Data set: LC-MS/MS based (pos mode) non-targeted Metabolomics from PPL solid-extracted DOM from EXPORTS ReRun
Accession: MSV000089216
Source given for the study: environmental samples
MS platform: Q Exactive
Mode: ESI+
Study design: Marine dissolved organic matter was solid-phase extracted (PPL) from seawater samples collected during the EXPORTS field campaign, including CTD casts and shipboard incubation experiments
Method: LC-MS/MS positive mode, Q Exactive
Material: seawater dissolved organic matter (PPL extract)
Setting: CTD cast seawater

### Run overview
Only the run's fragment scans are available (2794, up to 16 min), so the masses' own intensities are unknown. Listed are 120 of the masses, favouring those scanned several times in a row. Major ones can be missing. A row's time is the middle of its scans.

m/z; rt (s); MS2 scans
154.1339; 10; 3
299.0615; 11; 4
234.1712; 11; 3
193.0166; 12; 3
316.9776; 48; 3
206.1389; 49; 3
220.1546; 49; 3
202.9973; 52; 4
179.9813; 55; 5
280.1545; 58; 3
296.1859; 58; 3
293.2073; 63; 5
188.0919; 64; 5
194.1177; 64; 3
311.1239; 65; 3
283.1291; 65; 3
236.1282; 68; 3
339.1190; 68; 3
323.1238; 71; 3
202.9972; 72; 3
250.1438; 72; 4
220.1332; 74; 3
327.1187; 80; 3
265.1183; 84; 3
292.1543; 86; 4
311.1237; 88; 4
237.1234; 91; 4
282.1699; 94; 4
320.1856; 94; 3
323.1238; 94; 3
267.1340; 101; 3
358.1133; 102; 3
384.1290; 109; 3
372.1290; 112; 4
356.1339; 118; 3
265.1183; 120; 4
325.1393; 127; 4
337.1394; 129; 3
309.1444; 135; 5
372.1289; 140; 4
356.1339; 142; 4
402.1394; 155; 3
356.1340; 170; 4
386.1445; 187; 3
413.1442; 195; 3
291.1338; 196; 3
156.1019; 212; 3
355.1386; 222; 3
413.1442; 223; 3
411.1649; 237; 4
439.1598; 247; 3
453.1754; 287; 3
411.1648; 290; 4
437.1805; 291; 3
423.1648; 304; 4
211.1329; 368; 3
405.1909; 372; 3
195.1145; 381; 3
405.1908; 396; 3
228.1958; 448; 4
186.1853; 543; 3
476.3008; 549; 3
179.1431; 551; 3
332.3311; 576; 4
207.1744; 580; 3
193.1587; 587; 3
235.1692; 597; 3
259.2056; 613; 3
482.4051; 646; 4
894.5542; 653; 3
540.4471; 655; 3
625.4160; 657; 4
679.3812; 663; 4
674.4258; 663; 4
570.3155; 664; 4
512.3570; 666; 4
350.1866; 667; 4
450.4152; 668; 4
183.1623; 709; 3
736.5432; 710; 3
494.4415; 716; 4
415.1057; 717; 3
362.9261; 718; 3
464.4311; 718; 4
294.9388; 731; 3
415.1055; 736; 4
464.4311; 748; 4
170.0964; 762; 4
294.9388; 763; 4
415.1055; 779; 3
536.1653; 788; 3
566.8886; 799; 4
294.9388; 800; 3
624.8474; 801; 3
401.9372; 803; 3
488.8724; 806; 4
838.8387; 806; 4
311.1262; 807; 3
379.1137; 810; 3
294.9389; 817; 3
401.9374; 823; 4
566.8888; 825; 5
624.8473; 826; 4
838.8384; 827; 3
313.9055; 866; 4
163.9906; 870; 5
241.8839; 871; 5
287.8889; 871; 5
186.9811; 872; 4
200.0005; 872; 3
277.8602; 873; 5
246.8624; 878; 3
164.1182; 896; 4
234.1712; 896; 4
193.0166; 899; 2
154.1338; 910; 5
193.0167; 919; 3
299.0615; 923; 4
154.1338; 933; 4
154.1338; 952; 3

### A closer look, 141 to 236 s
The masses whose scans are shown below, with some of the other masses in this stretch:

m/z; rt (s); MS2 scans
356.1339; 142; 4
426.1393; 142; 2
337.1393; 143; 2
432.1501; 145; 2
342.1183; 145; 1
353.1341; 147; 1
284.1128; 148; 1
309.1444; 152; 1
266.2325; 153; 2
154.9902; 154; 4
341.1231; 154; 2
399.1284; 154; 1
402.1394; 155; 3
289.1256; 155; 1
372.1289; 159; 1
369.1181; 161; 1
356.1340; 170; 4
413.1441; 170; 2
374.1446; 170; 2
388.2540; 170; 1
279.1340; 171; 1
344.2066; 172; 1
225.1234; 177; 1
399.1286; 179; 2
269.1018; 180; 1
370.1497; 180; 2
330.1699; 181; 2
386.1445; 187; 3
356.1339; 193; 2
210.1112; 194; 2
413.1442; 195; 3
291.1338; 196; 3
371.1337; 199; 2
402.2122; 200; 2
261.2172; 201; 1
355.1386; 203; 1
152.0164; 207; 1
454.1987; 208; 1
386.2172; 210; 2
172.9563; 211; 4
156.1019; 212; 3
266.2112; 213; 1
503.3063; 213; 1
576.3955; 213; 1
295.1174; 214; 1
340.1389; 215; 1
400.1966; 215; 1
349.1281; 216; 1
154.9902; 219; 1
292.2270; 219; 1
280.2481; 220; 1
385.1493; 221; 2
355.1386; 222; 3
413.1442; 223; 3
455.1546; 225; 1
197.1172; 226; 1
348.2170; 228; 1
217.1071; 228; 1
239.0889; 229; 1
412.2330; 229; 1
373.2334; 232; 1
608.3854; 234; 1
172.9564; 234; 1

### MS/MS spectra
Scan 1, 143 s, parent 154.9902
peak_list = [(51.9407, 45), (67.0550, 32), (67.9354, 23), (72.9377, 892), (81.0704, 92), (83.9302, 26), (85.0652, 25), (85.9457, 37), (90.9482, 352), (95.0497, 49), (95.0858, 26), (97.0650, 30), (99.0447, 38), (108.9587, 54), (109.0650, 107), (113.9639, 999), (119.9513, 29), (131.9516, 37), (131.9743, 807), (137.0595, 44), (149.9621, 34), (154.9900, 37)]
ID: Likely inorganic or metal-containing ion. (p = 0.80)

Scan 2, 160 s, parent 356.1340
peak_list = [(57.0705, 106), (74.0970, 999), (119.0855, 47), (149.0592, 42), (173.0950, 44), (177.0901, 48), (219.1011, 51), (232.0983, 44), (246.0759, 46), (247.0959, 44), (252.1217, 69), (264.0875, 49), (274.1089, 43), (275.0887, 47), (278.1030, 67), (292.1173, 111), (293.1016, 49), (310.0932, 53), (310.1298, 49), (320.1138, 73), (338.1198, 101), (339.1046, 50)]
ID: Composition C16H22NO8+; not identified further. (p = 0.94).
Peaks:
  57.0705: C4H9+
  74.0970: C4H12N+
  119.0855: C9H11+
  149.0592: C9H9O2+
  232.0983: C13H14NO3+ (C3H8O5 lost)
  246.0759: C13H12NO4+
  264.0875: C13H14NO5+ (C3H8O3 lost)
  274.1089: C15H16NO4+
  278.1030: C14H16NO5+ (C2H6O3 lost)
  310.0932: C14H16NO7+ (C2H6O lost)
  310.1298: C15H20NO6+ (CH2O2 lost)
  320.1138: C16H18NO6+ (2 H2O lost)

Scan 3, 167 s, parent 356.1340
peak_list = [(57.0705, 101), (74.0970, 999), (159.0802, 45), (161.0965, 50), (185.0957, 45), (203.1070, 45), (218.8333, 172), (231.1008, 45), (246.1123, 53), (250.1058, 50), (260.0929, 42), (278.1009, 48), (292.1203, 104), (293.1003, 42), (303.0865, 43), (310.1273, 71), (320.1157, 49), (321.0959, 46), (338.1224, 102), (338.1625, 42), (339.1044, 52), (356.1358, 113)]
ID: Composition C16H22NO8+; not identified further. (p = 0.98).
Peaks:
  57.0705: C4H9+
  74.0970: C4H12N+
  159.0802: C11H11O+ (C5H11NO7 lost)
  161.0965: C11H13O+ (C5H9NO7 lost)
  185.0957: C13H13O+ (C3H9NO7 lost)
  203.1070: C13H15O2+ (C3H7NO6 lost)
  246.1123: C14H16NO3+ (C2H6O5 lost)
  260.0929: C14H14NO4+
  303.0865: C16H15O6+ (2 H2O + NH3 lost)
  356.1358: C16H22NO8+ (precursor)

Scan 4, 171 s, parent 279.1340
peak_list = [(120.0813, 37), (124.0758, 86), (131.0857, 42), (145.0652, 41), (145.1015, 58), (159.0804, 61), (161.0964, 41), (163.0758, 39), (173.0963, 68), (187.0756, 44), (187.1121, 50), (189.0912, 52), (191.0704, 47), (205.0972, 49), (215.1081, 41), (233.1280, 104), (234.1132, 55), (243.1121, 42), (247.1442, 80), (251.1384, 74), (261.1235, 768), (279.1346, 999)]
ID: Likely formula C14H18N2O4 ([M+H]+, ion C14H19N2O4+). (p = 0.81).
Peaks:
  120.0813: C8H10N+ (C6H9NO4 lost)
  124.0758: C7H10NO+ (C7H9NO3 lost)
  131.0857: C10H11+ (C4H8N2O4 lost)
  145.0652: C10H9O+ (C4H10N2O3 lost)
  145.1015: C11H13+ (C3H6N2O4 lost)
  159.0804: C11H11O+ (C3H8N2O3 lost)
  161.0964: C11H13O+ (C3H6N2O3 lost)
  163.0758: C10H11O2+ (C4H8N2O2 lost)
  173.0963: C12H13O+ (C2H6N2O3 lost)
  187.0756: C12H11O2+ (C2H8N2O2 lost)
  187.1121: C13H15O+ (CH4N2O3 lost)
  189.0912: C12H13O2+ (C2H6N2O2 lost)
  191.0704: C11H11O3+ (C3H8N2O lost)
  205.0972: C11H13N2O2+ (C3H6O2 lost)
  234.1132: C13H16NO3+ (CH3NO lost)
  261.1235: C14H17N2O3+ (H2O lost)
  279.1346: C14H19N2O4+ (precursor)

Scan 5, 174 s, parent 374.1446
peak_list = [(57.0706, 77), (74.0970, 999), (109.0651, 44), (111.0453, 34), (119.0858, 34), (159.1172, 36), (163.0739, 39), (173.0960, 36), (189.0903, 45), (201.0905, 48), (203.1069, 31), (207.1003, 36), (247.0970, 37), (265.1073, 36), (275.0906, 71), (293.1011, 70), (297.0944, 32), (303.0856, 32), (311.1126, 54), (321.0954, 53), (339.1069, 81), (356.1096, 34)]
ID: Composition C16H24NO9+; not identified further. Another ion of the same compound would help confirm this. (p = 0.93).
Peaks:
  57.0706: C4H9+
  74.0970: C4H12N+
  109.0651: C7H9O+
  311.1126: C15H19O7+ (CH5NO2 lost)

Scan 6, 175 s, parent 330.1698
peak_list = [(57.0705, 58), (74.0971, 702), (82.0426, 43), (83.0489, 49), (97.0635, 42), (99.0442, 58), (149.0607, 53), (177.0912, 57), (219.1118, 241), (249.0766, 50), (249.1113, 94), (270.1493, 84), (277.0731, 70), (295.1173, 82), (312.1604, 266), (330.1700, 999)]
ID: Composition C19H24NO4+; not identified further. (p = 0.90).
Peaks:
  57.0705: C4H9+
  74.0971: C4H12N+
  83.0489: C5H7O+
  99.0442: C5H7O2+
  149.0607: C9H9O2+ (C10H15NO2 lost)
  177.0912: C11H13O2+ (C8H11NO2 lost)
  270.1493: C17H20NO2+ (C2H4O2 lost)
  312.1604: C19H22NO3+ (H2O lost)
  330.1700: C19H24NO4+ (precursor)
Chance of each structure for C19H23NO4 [M+H]+:
  Naloxol, C=CCN1CCC23c4c5ccc(O)c4OC2C(O)CCC3(O)C1C5 0.12
  COc1ccc2c3c1OC1C(=O)CC(C)C4(O)C(C2)N(C)CCC314 0.05
  other 0.83

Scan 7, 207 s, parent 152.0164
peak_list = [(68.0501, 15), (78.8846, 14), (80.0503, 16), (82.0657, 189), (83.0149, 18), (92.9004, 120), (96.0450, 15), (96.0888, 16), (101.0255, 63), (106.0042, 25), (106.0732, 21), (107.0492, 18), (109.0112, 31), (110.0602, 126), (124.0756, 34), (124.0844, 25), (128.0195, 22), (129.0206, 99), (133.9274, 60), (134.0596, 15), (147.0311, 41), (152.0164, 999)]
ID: Precursor loses HNCO to 109.0112.

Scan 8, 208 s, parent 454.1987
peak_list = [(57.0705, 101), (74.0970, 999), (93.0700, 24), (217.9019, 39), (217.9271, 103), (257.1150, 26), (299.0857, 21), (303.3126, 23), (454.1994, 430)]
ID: Low-mass fragments fit 74.0970 C4H12N+, 57.0705 C4H9+. Formula candidates: C22H33NO7P+ 0.20.

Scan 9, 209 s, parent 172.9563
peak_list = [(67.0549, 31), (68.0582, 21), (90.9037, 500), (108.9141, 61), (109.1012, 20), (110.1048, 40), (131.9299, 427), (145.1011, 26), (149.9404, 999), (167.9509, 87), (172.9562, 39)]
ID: Likely inorganic or metal-containing ion. (p = 0.80)

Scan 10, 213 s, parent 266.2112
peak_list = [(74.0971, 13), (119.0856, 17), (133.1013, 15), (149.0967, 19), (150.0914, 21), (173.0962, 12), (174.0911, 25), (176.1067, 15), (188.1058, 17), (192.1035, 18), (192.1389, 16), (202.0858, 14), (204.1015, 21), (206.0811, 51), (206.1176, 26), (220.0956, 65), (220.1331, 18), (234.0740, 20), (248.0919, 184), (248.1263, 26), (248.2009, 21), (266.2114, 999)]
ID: Best ion formula, uncertain: C16H28NO2+. This spectrum alone may not be enough to confirm it.

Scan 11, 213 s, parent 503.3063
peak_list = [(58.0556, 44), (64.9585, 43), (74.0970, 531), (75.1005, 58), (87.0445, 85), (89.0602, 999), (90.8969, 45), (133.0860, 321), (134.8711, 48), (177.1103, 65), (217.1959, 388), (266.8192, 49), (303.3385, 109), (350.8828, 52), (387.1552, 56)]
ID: Tentatively undecaethylene glycol, OCCOCCOCCOCCOCCOCCOCCOCCOCCOCCOCCO (C22H46O12, [M+H]+). Another ion of the same compound would help confirm this. (p = 0.55).
Peaks:
  87.0445: C4H7O2+
  89.0602: C4H9O2+
  133.0860: C6H13O3+
  217.1959: C16H25+

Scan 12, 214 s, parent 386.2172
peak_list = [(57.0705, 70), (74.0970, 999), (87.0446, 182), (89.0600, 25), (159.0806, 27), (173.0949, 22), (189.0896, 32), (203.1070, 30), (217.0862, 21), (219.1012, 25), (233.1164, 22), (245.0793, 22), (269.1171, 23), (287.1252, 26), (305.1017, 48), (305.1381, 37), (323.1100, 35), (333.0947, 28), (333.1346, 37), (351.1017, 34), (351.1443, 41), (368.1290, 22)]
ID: Best ion formula, uncertain: C19H32NO7+. A better scan would help confirm this. (p = 0.72).
Peaks:
  57.0705: C4H9+
  87.0446: C4H7O2+

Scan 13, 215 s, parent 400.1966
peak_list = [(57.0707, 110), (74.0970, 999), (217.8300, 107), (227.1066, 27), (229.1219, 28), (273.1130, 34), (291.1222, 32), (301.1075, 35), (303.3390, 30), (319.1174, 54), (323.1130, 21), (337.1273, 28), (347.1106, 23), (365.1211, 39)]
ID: Best ion formula, uncertain: C19H30NO8+. (p = 0.85).
Peaks:
  57.0707: C4H9+

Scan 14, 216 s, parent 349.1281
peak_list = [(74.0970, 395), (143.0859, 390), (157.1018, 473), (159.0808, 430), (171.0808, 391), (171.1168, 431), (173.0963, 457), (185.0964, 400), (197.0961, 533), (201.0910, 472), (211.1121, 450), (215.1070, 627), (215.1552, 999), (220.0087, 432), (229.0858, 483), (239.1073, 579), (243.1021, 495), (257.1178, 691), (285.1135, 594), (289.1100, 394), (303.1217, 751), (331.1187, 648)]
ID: Likely formula C18H20O7 ([M+H]+, ion C18H21O7+). (p = 0.93).
Peaks:
  143.0859: C11H11+
  157.1018: C12H13+ (C6H8O7 lost)
  159.0808: C11H11O+ (C7H10O6 lost)
  171.0808: C12H11O+ (C6H10O6 lost)
  171.1168: C13H15+ (C5H6O7 lost)
  173.0963: C12H13O+ (C6H8O6 lost)
  185.0964: C13H13O+ (C5H8O6 lost)
  197.0961: C14H13O+ (C4H8O6 lost)
  201.0910: C13H13O2+ (C5H8O5 lost)
  211.1121: C15H15O+ (C3H6O6 lost)
  215.1070: C14H15O2+ (C4H6O5 lost)
  229.0858: C14H13O3+ (C4H8O4 lost)
  239.1073: C16H15O2+ (C2H6O5 lost)
  243.1021: C15H15O3+ (C3H6O4 lost)
  257.1178: C16H17O3+ (C2H4O4 lost)
  285.1135: C17H17O4+ (CH2O2 + H2O lost)
  331.1187: C18H19O6+ (H2O lost)

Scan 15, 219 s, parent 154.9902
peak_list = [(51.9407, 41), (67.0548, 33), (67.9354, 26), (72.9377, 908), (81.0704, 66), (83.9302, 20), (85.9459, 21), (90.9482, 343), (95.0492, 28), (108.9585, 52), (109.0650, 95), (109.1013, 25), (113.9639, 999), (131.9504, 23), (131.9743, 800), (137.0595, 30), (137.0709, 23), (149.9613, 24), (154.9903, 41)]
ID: Likely inorganic or metal-containing ion. (p = 0.80)

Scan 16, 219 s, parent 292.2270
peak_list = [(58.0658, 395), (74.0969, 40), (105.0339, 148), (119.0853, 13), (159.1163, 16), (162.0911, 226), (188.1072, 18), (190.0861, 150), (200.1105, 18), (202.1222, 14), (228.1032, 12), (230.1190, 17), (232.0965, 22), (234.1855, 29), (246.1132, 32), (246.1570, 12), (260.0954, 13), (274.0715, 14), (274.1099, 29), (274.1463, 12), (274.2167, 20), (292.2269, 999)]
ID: Likely formula C18H29NO2 ([M+H]+, ion C18H30NO2+). (p = 0.78).
Peaks:
  58.0658: C3H8N+
  74.0969: C4H12N+
  105.0339: C7H5O+ (C11H25NO lost)
  159.1163: C12H15+ (C6H15NO2 lost)
  162.0911: C10H12NO+ (C8H18O lost)
  234.1855: C15H24NO+ (C3H6O lost)
  274.2167: C18H28NO+ (H2O lost)
  292.2269: C18H30NO2+ (precursor)

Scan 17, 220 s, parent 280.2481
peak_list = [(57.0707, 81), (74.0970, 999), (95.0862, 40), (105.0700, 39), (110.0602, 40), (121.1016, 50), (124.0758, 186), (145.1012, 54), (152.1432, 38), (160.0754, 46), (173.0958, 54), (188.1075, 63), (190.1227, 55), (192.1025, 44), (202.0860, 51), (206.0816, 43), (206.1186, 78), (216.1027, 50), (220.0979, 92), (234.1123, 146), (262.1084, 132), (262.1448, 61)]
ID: Low-mass fragments fit 74.0970 C4H12N+.

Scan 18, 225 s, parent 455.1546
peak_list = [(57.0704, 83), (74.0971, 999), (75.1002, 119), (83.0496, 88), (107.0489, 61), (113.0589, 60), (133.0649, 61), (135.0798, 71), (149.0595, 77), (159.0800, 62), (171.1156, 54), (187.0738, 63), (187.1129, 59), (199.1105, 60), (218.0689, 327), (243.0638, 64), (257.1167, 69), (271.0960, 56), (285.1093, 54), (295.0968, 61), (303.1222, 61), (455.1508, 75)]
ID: Low-mass fragments fit 133.0649 C9H9O+, 83.0496 C5H7O+, 74.0971 C4H12N+, 57.0704 C4H9+.

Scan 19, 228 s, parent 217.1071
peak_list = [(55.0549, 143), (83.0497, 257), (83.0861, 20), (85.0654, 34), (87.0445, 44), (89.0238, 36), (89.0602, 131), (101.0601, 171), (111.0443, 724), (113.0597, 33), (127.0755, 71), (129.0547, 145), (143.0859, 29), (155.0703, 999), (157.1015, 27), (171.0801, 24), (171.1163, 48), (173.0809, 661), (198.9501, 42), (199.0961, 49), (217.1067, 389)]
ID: Tentatively Lactone G (AA-DEG), O=C1CCCCC(=O)OCCOCCO1 (C10H16O5, [M+H]+). (p = 0.52).
Peaks:
  55.0549: C4H7+ (C6H10O5 lost)
  83.0497: C5H7O+ (C5H10O4 lost)
  87.0445: C4H7O2+ (C6H10O3 lost)
  89.0602: C4H9O2+ (C6H8O3 lost)
  101.0601: C5H9O2+ (C5H8O3 lost)
  111.0443: C6H7O2+ (C4H10O3 lost)
  127.0755: C7H11O2+ (C3H6O3 lost)
  129.0547: C6H9O3+ (C4H8O2 lost)
  155.0703: C8H11O3+ (C2H6O2 lost)
  173.0809: C8H13O4+ (C2H4O lost)
  199.0961: C10H15O4+ (H2O lost)
  217.1067: C10H17O5+ (precursor)
Chance of each structure for C10H16O5 [M+H]+:
  Lactone G (AA-DEG), O=C1CCCCC(=O)OCCOCCO1 0.52
  other 0.48

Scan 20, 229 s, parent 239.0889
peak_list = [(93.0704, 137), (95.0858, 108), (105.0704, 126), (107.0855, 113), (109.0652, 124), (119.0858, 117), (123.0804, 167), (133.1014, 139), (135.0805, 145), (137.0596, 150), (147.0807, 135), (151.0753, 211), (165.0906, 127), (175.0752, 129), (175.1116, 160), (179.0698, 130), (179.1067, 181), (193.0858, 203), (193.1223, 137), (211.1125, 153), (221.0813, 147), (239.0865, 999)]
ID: Elutes with scan 19, and the two masses fit one molecule, C10H16O5, as [M+H]+ there and [M+Na]+ here. Going by this scan only: Low-mass fragments fit 123.0804 C8H11O+, 109.0652 C7H9O+, 107.0855 C8H11+, 95.0858 C7H11+, 93.0704 C7H9+.

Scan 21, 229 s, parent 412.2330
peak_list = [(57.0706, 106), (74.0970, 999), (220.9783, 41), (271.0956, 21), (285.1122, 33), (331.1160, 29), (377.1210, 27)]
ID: Best ion formula, uncertain: C21H34NO7+. (p = 0.61).
Peaks:
  57.0706: C4H9+

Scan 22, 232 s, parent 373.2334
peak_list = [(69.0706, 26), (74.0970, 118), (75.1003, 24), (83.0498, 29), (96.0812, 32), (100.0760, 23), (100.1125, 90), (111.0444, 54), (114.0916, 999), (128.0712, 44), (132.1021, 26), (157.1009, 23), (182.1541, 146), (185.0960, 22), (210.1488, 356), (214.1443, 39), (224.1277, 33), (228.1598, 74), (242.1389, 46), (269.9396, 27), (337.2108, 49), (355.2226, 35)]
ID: [M+H]+ of C18H32N2O6; a weak lead is O=C(O)CCCCC(=O)NCCCCCCNC(=O)CCCCC(=O)O or something close to it. (p = 0.51). Class: Carboxylic acids and derivatives.
Peaks:
  74.0970: C4H12N+
  100.1125: C6H14N+
  111.0444: C6H7O2+
  114.0916: C6H12NO+
  128.0712: C6H10NO2+
  182.1541: C11H20NO+ (C7H13NO5 lost)
  210.1488: C12H20NO2+ (C6H13NO4 lost)
  228.1598: C12H22NO3+ (C6H11NO3 lost)
  242.1389: C12H20NO4+ (C6H13NO2 lost)
Chance of each structure for C18H32N2O6 [M+H]+:
  O=C(O)CCCCC(=O)NCCCCCCNC(=O)CCCCC(=O)O 0.24
  other 0.76

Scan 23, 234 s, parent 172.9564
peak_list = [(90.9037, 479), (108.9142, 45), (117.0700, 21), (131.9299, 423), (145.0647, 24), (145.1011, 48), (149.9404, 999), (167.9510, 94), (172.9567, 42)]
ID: Likely inorganic or metal-containing ion. (p = 0.80)

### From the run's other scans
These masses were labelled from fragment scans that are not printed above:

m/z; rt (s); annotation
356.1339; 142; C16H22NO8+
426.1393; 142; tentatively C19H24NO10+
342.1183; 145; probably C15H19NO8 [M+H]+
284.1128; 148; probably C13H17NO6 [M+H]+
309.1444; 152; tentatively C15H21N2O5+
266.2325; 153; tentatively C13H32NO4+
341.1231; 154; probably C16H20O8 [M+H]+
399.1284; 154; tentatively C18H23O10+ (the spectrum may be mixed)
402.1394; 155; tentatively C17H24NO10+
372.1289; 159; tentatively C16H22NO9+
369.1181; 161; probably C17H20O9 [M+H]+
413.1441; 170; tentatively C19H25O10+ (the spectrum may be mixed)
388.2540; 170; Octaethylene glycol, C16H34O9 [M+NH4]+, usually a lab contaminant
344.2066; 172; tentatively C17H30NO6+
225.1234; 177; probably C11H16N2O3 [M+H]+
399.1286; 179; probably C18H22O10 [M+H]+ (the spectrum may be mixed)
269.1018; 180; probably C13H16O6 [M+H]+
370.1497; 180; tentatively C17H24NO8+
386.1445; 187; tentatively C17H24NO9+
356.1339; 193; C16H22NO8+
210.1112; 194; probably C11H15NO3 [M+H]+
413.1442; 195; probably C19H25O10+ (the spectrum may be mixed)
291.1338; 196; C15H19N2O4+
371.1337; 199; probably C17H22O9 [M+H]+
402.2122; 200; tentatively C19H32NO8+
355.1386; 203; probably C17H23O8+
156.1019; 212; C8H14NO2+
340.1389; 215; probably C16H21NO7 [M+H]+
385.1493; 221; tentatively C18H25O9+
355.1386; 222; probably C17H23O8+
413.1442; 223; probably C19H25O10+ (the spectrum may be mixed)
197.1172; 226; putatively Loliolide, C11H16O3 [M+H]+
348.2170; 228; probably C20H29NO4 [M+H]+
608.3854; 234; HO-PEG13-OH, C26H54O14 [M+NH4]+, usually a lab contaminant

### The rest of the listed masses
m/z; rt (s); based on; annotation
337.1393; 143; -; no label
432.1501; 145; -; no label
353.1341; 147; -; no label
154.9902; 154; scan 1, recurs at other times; probably an inorganic or metal-containing ion (perhaps background, or a peak's tail)
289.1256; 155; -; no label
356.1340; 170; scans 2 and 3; C16H22NO8+
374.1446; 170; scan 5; probably C16H24NO9+
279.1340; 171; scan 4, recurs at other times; probably C14H18N2O4 [M+H]+ (perhaps background, or a peak's tail)
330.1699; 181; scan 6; C19H24NO4+
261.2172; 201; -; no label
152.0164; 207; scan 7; no label
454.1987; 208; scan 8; no label
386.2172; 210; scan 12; tentatively C19H32NO7+
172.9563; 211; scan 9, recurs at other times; probably an inorganic or metal-containing ion (perhaps background, or a peak's tail)
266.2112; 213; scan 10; tentatively C16H28NO2+
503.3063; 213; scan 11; tentatively undecaethylene glycol, C22H46O12 [M+H]+, usually a lab contaminant
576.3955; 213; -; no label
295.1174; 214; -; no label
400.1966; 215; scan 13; tentatively C19H30NO8+
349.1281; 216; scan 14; probably C18H20O7 [M+H]+
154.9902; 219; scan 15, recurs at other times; probably an inorganic or metal-containing ion (perhaps background, or a peak's tail)
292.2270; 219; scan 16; probably C18H29NO2 [M+H]+
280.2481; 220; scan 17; no label
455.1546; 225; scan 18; no label
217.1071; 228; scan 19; tentatively Lactone G (AA-DEG), C10H16O5 [M+H]+, usually a lab contaminant
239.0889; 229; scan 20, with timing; probably [M+Na]+ of the molecule that gives 217.1071 (tentatively Lactone G (AA-DEG)), usually a lab contaminant
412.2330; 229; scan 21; tentatively C21H34NO7+
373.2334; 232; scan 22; tentatively O=C(O)CCCCC(=O)NCCCCCCNC(=O)CCCCC(=O)O or an isomer, C18H32N2O6 [M+H]+, usually a lab contaminant
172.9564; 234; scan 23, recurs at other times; probably an inorganic or metal-containing ion (perhaps background, or a peak's tail)

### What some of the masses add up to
- At 228 s, 2 masses probably come from one molecule, tentatively Lactone G (AA-DEG) (C10H16O5), usually a lab contaminant: 217.1071 [M+H]+ and 239.0889 [M+Na]+.